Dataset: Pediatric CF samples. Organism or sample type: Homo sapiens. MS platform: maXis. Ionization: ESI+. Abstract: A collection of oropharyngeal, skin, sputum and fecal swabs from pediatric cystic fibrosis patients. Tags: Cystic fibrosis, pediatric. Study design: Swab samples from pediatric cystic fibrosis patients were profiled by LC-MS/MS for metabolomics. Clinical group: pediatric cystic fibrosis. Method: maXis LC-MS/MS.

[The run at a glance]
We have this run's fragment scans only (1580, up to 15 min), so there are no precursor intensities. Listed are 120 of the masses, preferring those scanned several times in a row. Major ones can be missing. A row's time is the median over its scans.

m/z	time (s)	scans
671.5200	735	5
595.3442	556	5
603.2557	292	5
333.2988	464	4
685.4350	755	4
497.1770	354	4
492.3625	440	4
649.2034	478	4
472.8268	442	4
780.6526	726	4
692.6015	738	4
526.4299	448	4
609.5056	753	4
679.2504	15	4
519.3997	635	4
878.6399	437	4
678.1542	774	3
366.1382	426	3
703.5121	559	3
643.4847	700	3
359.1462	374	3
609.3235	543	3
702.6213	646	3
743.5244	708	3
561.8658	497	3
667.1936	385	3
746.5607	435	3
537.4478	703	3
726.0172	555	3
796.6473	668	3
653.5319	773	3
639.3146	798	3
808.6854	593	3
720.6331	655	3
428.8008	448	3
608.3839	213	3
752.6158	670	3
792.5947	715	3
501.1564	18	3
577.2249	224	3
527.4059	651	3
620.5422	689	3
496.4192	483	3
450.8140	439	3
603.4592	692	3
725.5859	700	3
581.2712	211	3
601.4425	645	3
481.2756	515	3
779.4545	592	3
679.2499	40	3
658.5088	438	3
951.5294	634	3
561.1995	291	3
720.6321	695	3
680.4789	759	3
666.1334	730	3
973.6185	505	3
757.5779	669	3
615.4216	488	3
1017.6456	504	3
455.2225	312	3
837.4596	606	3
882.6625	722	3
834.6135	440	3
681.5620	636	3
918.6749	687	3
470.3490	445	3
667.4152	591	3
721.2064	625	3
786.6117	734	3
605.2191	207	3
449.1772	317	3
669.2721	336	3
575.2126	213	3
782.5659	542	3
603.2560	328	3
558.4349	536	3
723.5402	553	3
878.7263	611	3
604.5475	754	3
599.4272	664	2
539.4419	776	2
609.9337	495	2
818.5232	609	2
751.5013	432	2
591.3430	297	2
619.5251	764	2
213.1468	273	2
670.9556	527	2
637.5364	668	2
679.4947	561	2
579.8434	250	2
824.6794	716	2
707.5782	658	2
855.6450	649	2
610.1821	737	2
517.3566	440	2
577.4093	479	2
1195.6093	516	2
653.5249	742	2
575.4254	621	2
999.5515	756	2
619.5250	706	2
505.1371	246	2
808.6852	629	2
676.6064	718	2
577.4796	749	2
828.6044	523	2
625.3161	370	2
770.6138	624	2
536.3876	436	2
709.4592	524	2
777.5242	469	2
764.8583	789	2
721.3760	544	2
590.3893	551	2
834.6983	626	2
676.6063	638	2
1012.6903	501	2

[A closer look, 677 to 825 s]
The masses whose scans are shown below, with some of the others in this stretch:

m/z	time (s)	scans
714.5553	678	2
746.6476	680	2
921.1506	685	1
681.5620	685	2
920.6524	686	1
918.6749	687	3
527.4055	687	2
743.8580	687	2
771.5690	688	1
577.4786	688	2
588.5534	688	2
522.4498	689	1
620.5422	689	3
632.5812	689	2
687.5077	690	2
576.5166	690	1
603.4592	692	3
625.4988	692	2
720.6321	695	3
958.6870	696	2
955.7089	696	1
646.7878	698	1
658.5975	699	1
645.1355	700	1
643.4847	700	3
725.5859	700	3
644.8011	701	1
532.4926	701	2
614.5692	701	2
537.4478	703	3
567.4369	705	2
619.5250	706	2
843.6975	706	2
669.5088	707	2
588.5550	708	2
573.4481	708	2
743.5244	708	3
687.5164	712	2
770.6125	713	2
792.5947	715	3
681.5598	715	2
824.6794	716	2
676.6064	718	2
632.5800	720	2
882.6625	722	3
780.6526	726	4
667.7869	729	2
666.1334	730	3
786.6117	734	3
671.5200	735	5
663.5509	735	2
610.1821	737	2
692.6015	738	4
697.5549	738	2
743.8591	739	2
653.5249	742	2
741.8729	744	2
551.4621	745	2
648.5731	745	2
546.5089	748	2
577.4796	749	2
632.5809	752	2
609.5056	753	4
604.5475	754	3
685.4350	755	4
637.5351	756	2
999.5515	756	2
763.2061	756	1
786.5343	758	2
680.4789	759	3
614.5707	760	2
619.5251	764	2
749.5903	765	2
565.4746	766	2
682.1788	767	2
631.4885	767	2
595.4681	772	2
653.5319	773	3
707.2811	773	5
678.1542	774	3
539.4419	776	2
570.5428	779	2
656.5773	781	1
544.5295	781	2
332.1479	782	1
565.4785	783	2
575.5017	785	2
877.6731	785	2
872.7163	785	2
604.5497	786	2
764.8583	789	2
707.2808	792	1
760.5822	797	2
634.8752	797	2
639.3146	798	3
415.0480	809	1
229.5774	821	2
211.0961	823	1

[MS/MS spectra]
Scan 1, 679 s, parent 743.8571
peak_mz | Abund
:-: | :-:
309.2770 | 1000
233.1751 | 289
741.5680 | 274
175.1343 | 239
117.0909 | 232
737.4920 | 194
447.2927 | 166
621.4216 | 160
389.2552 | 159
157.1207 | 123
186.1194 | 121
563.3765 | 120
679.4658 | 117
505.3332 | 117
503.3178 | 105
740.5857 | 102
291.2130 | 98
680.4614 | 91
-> By mass alone: 117.0909 C6H13O2+. Formula: undetermined. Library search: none.

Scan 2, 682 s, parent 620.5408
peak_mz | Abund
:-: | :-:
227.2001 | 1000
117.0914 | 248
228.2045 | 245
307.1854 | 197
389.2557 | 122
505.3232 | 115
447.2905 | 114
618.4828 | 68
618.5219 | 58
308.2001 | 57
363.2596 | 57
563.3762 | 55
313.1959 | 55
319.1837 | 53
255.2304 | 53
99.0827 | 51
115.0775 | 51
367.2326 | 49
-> Tentative composition C35H74NO7+. A better scan would help confirm this. Estimated probability 0.55.
Possible structures for C35H70O7 [M+NH4]+ (probability):
  CCCCCCCCCCCCCOCCOCCOCCOCCOCCOC(=O)CCCCCCCCCCC: 31%
  not listed: 69%
Annotated peaks:
  117.0914 C6H13O2+
  227.2001 C14H27O2+
  255.2304 C16H31O2+

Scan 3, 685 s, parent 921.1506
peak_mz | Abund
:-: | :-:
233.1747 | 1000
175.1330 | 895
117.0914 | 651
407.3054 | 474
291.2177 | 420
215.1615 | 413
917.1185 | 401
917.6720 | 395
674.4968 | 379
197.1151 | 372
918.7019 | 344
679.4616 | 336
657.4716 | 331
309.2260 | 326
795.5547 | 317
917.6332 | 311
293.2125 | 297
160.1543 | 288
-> By mass alone: 117.0914 C6H13O2+. Formula: undetermined. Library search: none.

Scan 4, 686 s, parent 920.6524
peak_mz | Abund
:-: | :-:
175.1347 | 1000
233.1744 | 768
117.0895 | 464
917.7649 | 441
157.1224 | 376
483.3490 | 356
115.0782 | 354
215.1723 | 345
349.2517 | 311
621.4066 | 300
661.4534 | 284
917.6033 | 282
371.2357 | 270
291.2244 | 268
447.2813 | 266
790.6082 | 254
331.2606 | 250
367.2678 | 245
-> By mass alone: 157.1224 C9H17O2+. Formula: undetermined. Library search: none.

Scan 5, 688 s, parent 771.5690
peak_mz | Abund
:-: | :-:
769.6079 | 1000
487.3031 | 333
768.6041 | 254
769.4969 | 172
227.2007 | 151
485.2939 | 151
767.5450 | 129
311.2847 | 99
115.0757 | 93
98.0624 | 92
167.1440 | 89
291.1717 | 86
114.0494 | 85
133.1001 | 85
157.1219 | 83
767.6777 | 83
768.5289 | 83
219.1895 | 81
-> By mass alone: 157.1219 C9H17O2+, 133.1001 C10H13+, 115.0757 C6H11O2+. Formula: undetermined. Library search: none.

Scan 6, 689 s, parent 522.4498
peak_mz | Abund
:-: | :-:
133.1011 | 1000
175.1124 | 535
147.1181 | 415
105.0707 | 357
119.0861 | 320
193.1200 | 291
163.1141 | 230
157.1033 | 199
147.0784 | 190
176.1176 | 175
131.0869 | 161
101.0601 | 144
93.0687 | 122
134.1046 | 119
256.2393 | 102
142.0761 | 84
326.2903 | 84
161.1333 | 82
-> Tentative composition C32H60NO4+. A better scan would help confirm this.

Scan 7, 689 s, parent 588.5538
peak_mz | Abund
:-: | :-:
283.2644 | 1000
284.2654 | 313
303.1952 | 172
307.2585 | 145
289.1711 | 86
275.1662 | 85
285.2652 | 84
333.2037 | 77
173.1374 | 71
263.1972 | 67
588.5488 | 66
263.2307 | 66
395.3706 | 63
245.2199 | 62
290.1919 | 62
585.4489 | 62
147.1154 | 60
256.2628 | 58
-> Tentative composition C35H74NO5+. A better scan would help confirm this.

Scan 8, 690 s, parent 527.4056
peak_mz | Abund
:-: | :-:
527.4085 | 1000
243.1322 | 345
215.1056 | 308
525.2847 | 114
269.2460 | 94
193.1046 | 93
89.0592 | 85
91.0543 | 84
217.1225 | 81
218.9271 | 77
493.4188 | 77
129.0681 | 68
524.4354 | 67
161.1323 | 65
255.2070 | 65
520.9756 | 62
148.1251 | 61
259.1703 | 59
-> Neutral losses: H2S to 493.4188. By mass alone: 161.1323 C12H17+, 91.0543 C7H7+, 89.0592 C4H9O2+. Possible markers: 91.0543 (benzyl or tropylium), 89.0592 (polyethylene glycol unit). Formula: undetermined. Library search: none.

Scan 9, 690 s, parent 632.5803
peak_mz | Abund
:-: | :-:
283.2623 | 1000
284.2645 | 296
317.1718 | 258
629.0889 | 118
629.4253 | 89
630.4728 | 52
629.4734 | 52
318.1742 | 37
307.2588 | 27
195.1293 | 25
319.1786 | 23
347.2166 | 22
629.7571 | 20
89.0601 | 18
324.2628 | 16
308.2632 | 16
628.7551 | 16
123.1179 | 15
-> Tentative composition C37H78NO6+. Estimated probability 0.62.
Possible structures for C37H74O6 [M+NH4]+ (probability):
  CCCCCCCCCCCCCCCC(=O)OCCOCCOCCOCCOCCCCCCCCCCCCC: 49%
  not listed: 51%
Annotated peaks:
  283.2623 C18H35O2+

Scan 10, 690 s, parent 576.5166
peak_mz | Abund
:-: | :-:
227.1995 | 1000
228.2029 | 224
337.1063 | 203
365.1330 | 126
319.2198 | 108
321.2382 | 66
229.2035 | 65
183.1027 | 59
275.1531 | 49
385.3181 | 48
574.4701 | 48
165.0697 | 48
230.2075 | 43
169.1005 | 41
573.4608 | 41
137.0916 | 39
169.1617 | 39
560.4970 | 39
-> Tentatively 2-[2-[2-(2-tridecoxyethoxy)ethoxy]ethoxy]ethyl dodecanoate, CCCCCCCCCCCCCOCCOCCOCCOCCOC(=O)CCCCCCCCCCC or a related isomer (C33H66O6, [M+NH4]+). Estimated probability 0.50. Likely class: Fatty Acyls. A better scan would help confirm this.
Annotated peaks:
  169.1005 C13H13+
  227.1995 C14H27O2+

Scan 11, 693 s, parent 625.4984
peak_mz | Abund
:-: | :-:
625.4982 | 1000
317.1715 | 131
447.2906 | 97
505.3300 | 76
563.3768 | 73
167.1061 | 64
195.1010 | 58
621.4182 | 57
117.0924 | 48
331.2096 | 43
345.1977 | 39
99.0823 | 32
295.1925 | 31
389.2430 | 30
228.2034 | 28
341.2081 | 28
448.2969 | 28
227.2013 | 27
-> Tentative composition C35H70NaO7+. This ion alone may not settle the call.

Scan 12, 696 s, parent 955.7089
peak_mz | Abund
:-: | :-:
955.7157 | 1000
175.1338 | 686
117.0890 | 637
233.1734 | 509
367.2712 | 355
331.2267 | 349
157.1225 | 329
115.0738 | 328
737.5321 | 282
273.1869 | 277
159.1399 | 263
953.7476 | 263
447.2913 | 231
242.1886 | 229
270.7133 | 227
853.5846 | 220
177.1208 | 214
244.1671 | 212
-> By mass alone: 157.1225 C9H17O2+. Formula: undetermined. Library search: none.

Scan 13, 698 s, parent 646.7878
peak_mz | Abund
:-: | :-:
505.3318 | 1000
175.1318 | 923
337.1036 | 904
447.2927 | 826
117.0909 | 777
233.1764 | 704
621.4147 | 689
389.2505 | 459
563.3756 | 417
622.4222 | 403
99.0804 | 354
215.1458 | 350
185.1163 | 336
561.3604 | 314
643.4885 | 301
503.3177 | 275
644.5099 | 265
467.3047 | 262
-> By mass alone: 117.0909 C6H13O2+, 99.0804 C6H11O+. Formula: undetermined. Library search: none.

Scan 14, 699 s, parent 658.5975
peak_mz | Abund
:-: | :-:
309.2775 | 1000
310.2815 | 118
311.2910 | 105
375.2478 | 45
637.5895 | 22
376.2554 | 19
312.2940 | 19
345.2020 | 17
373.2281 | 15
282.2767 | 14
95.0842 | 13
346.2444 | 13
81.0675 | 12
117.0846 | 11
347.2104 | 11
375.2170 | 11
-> Tentative composition C39H80NO6+. Estimated probability 0.59.
Possible structures for C39H76O6 [M+NH4]+ (probability):
  CCCCCCCCC=CCCCCCCCC(=O)OCCOCCOCCOCCOCCCCCCCCCCCCC (in silico): 15%
  not listed: 85%
Annotated peaks:
  309.2775 C20H37O2+

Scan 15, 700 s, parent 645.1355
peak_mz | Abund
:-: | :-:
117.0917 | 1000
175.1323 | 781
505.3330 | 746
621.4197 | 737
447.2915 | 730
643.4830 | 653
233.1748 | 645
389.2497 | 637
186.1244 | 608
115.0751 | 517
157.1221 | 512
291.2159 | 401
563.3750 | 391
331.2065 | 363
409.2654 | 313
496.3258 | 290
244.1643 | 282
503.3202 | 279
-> By mass alone: 157.1221 C9H17O2+, 115.0751 C6H11O2+. Formula: undetermined. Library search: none.

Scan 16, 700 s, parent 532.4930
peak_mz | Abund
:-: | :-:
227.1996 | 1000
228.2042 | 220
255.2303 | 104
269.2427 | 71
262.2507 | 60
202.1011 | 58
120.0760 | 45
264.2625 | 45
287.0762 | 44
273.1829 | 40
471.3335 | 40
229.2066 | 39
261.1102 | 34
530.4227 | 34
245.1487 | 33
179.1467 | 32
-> Likely formula C31H62O5 ([M+NH4]+, ion C31H66NO5+). Estimated probability 0.88. Likely class: Fatty Acyls. A better scan would help confirm this.
Possible structures for C31H62O5 [M+NH4]+ (probability):
  2-[2-(2-tridecoxyethoxy)ethoxy]ethyl dodecanoate, CCCCCCCCCCCCCOCCOCCOCCOC(=O)CCCCCCCCCCC: 28%
  not listed: 72%
Annotated peaks:
  227.1996 C14H27O2+
  255.2303 C16H31O2+

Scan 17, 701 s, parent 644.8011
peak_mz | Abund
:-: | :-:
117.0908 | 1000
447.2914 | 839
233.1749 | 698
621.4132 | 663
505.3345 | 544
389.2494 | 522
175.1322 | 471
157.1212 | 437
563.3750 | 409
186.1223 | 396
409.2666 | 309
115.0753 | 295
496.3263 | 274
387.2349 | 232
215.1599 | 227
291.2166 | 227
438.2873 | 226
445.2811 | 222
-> By mass alone: 117.0908 C6H13O2+, 115.0753 C6H11O2+. Formula: undetermined. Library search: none.

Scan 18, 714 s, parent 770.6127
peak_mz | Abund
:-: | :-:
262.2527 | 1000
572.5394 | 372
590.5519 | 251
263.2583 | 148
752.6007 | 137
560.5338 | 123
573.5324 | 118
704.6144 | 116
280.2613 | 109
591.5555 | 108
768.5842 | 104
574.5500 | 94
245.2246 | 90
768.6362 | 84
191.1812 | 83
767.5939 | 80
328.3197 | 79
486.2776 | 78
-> Lipid HexCer 38:2;O3 (C44H83NO9, [M+H]+); chains and positions are not fixed. Estimated probability 0.92.
Annotated peaks:
  245.2246 C18H29+
  262.2527 C18H32N+
  280.2613 C18H34NO+
  328.3197 C20H42NO2+
  572.5394 C38H70NO2+
  590.5519 C38H72NO3+
  752.6007 C44H82NO8+ (loss of H2O)

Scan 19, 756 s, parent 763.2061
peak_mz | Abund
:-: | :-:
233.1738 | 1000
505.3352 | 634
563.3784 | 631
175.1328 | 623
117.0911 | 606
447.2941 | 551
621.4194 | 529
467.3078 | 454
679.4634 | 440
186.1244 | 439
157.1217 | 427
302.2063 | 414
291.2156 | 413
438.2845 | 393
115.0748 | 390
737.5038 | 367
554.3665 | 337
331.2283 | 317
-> By mass alone: 117.0911 C6H13O2+. Formula: undetermined. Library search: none.

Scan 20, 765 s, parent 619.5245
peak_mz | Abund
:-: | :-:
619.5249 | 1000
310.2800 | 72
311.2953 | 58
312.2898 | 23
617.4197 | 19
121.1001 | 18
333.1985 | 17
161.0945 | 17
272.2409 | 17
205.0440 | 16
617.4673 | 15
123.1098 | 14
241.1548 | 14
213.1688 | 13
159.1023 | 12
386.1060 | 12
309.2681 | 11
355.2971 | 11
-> Tentative composition C39H71O5+. A better scan would help confirm this.

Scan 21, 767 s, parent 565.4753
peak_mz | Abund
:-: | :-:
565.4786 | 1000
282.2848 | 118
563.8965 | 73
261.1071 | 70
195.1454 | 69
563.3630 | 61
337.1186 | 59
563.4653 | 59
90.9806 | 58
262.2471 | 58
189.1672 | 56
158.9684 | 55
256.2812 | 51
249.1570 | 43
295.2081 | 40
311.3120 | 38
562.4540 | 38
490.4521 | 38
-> Tentative composition C33H66NaO5+. This ion alone may not settle the call.

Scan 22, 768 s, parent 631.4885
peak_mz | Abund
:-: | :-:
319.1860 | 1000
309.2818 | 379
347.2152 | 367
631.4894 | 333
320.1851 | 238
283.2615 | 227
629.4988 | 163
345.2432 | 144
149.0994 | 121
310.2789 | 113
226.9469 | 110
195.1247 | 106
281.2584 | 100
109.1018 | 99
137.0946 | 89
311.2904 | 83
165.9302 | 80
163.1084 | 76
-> Tentative composition C37H68NaO6+. This ion alone may not settle the call.

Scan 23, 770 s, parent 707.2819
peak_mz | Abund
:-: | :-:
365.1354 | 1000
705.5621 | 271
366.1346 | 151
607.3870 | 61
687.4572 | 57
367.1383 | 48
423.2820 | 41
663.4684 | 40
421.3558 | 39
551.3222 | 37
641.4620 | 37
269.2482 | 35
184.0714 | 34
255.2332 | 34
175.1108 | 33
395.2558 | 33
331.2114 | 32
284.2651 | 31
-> Tentative composition C40H44NaO10+. A better scan would help confirm this. Estimated probability 0.69.

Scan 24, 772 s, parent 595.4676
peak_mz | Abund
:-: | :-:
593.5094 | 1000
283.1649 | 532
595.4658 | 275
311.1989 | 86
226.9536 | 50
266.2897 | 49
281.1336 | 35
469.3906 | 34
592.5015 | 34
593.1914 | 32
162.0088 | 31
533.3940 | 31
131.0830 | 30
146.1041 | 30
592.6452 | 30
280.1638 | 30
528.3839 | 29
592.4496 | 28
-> Tentative composition C39H63O4+. A better scan would help confirm this. Some main peaks are unassigned, so the spectrum may be mixed.

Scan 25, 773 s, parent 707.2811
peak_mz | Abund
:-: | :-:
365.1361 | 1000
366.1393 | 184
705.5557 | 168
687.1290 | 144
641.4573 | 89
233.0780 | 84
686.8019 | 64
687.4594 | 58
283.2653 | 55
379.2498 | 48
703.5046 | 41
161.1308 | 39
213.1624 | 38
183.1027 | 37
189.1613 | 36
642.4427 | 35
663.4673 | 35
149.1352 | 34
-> Tentative composition C40H44NaO10+. Estimated probability 0.57.
Annotated peaks:
  233.0780 C11H14NaO4+

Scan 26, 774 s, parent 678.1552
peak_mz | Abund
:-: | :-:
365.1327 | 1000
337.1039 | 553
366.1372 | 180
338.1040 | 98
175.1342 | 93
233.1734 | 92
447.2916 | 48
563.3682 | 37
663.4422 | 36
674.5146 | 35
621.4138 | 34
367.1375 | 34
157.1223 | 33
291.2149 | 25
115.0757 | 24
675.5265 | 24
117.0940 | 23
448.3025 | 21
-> Formula candidates: C35H29NNaO12+ 0.09. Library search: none.

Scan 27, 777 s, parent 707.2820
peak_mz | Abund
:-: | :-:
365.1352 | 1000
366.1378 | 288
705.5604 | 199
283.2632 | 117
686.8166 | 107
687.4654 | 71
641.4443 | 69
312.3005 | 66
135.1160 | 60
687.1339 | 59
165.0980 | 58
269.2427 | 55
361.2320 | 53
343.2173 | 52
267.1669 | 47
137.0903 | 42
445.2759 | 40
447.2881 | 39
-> Tentative composition C40H44NaO10+. A better scan would help confirm this. Estimated probability 0.77.
Annotated peaks:
  135.1160 C10H15+
  361.2320 C20H34NaO4+
  365.1352 C20H22NaO5+

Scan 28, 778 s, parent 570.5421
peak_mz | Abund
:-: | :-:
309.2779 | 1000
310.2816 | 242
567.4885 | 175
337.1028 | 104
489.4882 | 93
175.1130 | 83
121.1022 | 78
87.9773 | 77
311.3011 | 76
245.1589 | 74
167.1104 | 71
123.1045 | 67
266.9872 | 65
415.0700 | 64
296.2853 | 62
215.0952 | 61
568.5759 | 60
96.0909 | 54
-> Tentative composition C35H72NO4+. A better scan would help confirm this. Estimated probability 0.75.
Annotated peaks:
  309.2779 C20H37O2+

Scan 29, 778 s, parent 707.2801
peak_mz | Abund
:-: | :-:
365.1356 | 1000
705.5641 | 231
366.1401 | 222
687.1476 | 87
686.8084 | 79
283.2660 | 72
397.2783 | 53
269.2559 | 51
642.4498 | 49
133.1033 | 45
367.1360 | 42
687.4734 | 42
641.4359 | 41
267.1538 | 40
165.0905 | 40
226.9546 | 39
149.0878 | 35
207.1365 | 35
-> Tentative composition C40H44NaO10+. Estimated probability 0.57.

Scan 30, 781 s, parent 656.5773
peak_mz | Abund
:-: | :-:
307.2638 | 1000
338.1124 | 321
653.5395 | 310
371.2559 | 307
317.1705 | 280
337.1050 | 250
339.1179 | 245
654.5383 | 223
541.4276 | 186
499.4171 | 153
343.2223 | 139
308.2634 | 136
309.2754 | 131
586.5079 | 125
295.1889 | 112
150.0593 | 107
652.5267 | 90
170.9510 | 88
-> Tentative composition C39H78NO6+. A better scan would help confirm this.

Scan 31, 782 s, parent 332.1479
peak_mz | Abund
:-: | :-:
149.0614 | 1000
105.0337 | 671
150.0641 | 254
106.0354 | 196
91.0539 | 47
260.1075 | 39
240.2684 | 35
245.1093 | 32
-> Ion formula C18H22NO5+; adduct and structure open. A better scan would help confirm this. Some main peaks are unassigned, so the spectrum may be mixed.

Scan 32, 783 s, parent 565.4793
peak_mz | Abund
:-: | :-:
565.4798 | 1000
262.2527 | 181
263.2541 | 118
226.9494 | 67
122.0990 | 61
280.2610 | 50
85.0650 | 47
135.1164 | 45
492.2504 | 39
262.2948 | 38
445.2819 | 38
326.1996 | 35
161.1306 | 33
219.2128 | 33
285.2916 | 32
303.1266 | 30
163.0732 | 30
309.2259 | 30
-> Tentative composition C33H66NaO5+. This ion alone may not settle the call.

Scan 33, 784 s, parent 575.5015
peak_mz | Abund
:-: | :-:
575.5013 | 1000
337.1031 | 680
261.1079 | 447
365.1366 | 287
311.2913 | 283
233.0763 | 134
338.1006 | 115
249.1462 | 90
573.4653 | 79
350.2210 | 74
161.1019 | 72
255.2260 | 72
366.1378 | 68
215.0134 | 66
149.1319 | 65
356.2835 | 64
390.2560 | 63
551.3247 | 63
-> Tentative composition C35H68NaO4+. This ion alone may not settle the call.

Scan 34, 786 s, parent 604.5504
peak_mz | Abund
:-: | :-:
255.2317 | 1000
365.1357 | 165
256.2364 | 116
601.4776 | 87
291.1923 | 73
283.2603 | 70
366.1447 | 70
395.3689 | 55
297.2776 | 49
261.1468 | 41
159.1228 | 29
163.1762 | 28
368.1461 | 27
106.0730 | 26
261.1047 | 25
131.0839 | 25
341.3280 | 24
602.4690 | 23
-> Tentative composition C35H74NO6+. Estimated probability 0.66.
Possible structures for C35H70O6 [M+NH4]+ (probability):
  CCCCCCCCCCCCCOCCOCCOCCOCCOC(=O)CCCCCCCCCCCCC (in silico): 17%
  not listed: 83%
Annotated peaks:
  255.2317 C16H31O2+
  297.2776 C19H37O2+

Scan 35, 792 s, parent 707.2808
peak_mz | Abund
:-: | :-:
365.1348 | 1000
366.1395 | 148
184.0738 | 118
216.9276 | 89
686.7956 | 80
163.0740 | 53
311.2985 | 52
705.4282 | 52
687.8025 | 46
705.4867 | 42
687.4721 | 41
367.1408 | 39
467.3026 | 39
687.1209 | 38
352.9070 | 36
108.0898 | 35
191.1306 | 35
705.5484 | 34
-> Tentative composition C40H44NaO10+. Estimated probability 0.57.
Annotated peaks:
  163.0740 C10H11O2+
  365.1348 C20H22NaO5+

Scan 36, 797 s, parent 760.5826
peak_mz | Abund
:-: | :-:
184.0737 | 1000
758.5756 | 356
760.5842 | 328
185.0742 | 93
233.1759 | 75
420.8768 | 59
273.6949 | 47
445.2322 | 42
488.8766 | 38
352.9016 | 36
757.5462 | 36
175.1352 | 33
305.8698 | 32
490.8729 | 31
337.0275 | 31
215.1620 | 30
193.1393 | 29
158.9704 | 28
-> Level 3: PC 34:1 | C42H82NO8P | [M+H]+.
Annotated peaks:
  184.0737 C5H15NO4P+
  760.5842 precursor

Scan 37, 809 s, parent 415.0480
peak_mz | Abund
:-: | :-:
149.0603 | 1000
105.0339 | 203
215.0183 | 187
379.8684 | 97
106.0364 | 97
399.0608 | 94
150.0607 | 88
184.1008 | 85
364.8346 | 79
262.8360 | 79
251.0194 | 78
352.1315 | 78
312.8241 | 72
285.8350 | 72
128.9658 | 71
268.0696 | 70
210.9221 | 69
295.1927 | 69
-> Tentative composition C15H16ClN4O6S+. A better scan would help confirm this.

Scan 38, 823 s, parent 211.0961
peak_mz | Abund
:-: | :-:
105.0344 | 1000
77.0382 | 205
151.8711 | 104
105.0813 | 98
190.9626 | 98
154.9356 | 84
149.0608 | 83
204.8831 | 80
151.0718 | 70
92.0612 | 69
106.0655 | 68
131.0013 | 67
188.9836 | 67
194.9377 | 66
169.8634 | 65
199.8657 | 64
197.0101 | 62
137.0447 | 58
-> Ion formula C11H15O4+; adduct and structure open. A better scan would help confirm this.

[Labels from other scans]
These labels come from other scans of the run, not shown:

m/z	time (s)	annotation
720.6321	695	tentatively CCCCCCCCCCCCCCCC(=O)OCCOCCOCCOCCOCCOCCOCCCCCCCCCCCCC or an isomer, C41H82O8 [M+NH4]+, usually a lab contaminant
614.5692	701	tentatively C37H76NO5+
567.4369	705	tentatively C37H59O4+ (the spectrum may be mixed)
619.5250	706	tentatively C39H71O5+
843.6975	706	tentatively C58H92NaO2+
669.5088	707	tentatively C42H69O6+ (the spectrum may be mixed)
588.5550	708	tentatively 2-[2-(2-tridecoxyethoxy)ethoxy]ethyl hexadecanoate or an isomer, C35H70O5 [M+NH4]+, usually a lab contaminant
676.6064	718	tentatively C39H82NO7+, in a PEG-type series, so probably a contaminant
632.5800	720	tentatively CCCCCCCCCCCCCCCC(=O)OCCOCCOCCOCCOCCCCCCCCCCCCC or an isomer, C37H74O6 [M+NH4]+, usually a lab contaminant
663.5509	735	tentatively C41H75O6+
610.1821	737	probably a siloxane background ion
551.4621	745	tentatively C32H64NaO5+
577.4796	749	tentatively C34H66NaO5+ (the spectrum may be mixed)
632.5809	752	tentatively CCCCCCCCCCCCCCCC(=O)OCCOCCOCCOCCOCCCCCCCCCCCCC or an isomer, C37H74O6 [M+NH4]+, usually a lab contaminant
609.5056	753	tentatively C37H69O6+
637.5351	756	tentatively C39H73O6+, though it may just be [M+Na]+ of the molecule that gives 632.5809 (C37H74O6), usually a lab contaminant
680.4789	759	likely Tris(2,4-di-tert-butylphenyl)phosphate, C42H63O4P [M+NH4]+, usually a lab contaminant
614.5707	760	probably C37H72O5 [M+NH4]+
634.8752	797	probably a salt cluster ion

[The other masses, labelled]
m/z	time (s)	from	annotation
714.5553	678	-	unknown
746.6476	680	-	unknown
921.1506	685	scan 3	unknown
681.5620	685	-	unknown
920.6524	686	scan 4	unknown
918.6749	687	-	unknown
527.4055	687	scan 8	unknown
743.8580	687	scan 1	unknown
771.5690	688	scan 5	unknown
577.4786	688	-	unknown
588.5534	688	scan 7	tentatively C35H74NO5+, in a PEG-type series, so probably a contaminant
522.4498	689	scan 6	tentatively C32H60NO4+
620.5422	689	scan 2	tentatively C35H74NO7+
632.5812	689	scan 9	tentatively C37H78NO6+, in a PEG-type series, so probably a contaminant
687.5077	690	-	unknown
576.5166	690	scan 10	tentatively 2-[2-[2-(2-tridecoxyethoxy)ethoxy]ethoxy]ethyl dodecanoate or an isomer, C33H66O6 [M+NH4]+, usually a lab contaminant
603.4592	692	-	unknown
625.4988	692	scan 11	tentatively C35H70NaO7+
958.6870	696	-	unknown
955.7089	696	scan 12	unknown
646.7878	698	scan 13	unknown
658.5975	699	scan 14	tentatively C39H80NO6+
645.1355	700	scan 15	unknown
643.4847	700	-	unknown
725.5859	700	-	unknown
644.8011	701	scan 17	unknown
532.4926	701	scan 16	probably C31H62O5 [M+NH4]+
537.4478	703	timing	probably [M+Na]+ of the molecule that gives 532.4926 (C31H62O5)
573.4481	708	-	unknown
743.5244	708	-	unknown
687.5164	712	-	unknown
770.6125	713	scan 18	HexCer 38:2;O3, C44H83NO9 [M+H]+
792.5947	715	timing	probably [M+Na]+ of the molecule that gives 770.6125 (HexCer 38:2;O3)
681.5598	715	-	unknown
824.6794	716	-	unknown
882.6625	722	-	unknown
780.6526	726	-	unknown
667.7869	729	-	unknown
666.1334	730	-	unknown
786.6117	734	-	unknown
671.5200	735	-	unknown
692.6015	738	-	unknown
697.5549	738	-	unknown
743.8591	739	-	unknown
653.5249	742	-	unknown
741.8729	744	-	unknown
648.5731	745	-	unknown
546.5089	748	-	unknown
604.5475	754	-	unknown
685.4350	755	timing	probably [M+Na]+ of the molecule that gives 680.4789 (likely Tris(2,4-di-tert-butylphenyl)phosphate), usually a lab contaminant
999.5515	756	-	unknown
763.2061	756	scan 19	unknown
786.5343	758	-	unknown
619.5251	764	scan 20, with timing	tentatively C39H71O5+, though it may just be [M+Na]+ of the molecule that gives 614.5707 (C37H72O5)
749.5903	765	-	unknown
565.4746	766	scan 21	tentatively C33H66NaO5+
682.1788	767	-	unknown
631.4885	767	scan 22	tentatively C37H68NaO6+
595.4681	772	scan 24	tentatively C39H63O4+ (the spectrum may be mixed)
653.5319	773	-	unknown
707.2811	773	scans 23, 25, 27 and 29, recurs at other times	tentatively C40H44NaO10+ (perhaps background, or a peak's tail)
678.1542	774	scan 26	unknown
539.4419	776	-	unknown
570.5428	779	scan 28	tentatively C35H72NO4+
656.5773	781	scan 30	tentatively C39H78NO6+
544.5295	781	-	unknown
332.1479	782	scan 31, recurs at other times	probably C18H22NO5+ (the spectrum may be mixed) (perhaps background, or a peak's tail)
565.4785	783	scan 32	tentatively C33H66NaO5+
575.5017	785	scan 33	tentatively C35H68NaO4+
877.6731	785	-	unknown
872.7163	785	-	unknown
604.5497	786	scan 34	tentatively C35H74NO6+
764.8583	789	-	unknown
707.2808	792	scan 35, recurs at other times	tentatively C40H44NaO10+ (perhaps background, or a peak's tail)
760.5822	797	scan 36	PC 34:1, C42H82NO8P [M+H]+
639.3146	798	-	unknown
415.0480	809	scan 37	tentatively C15H16ClN4O6S+
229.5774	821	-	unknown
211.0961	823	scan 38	probably C11H15O4+

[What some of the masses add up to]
- At 701 s, 2 masses probably come from one molecule, C31H62O5: 532.4926 [M+NH4]+ and 537.4478 [M+Na]+.
- At 713 s, 2 masses probably come from one molecule, HexCer 38:2;O3 (C44H83NO9): 770.6125 [M+H]+ and 792.5947 [M+Na]+.
- At 759 s, 2 masses probably come from one molecule, likely Tris(2,4-di-tert-butylphenyl)phosphate (C42H63O4P), usually a lab contaminant: 680.4789 [M+NH4]+ and 685.4350 [M+Na]+.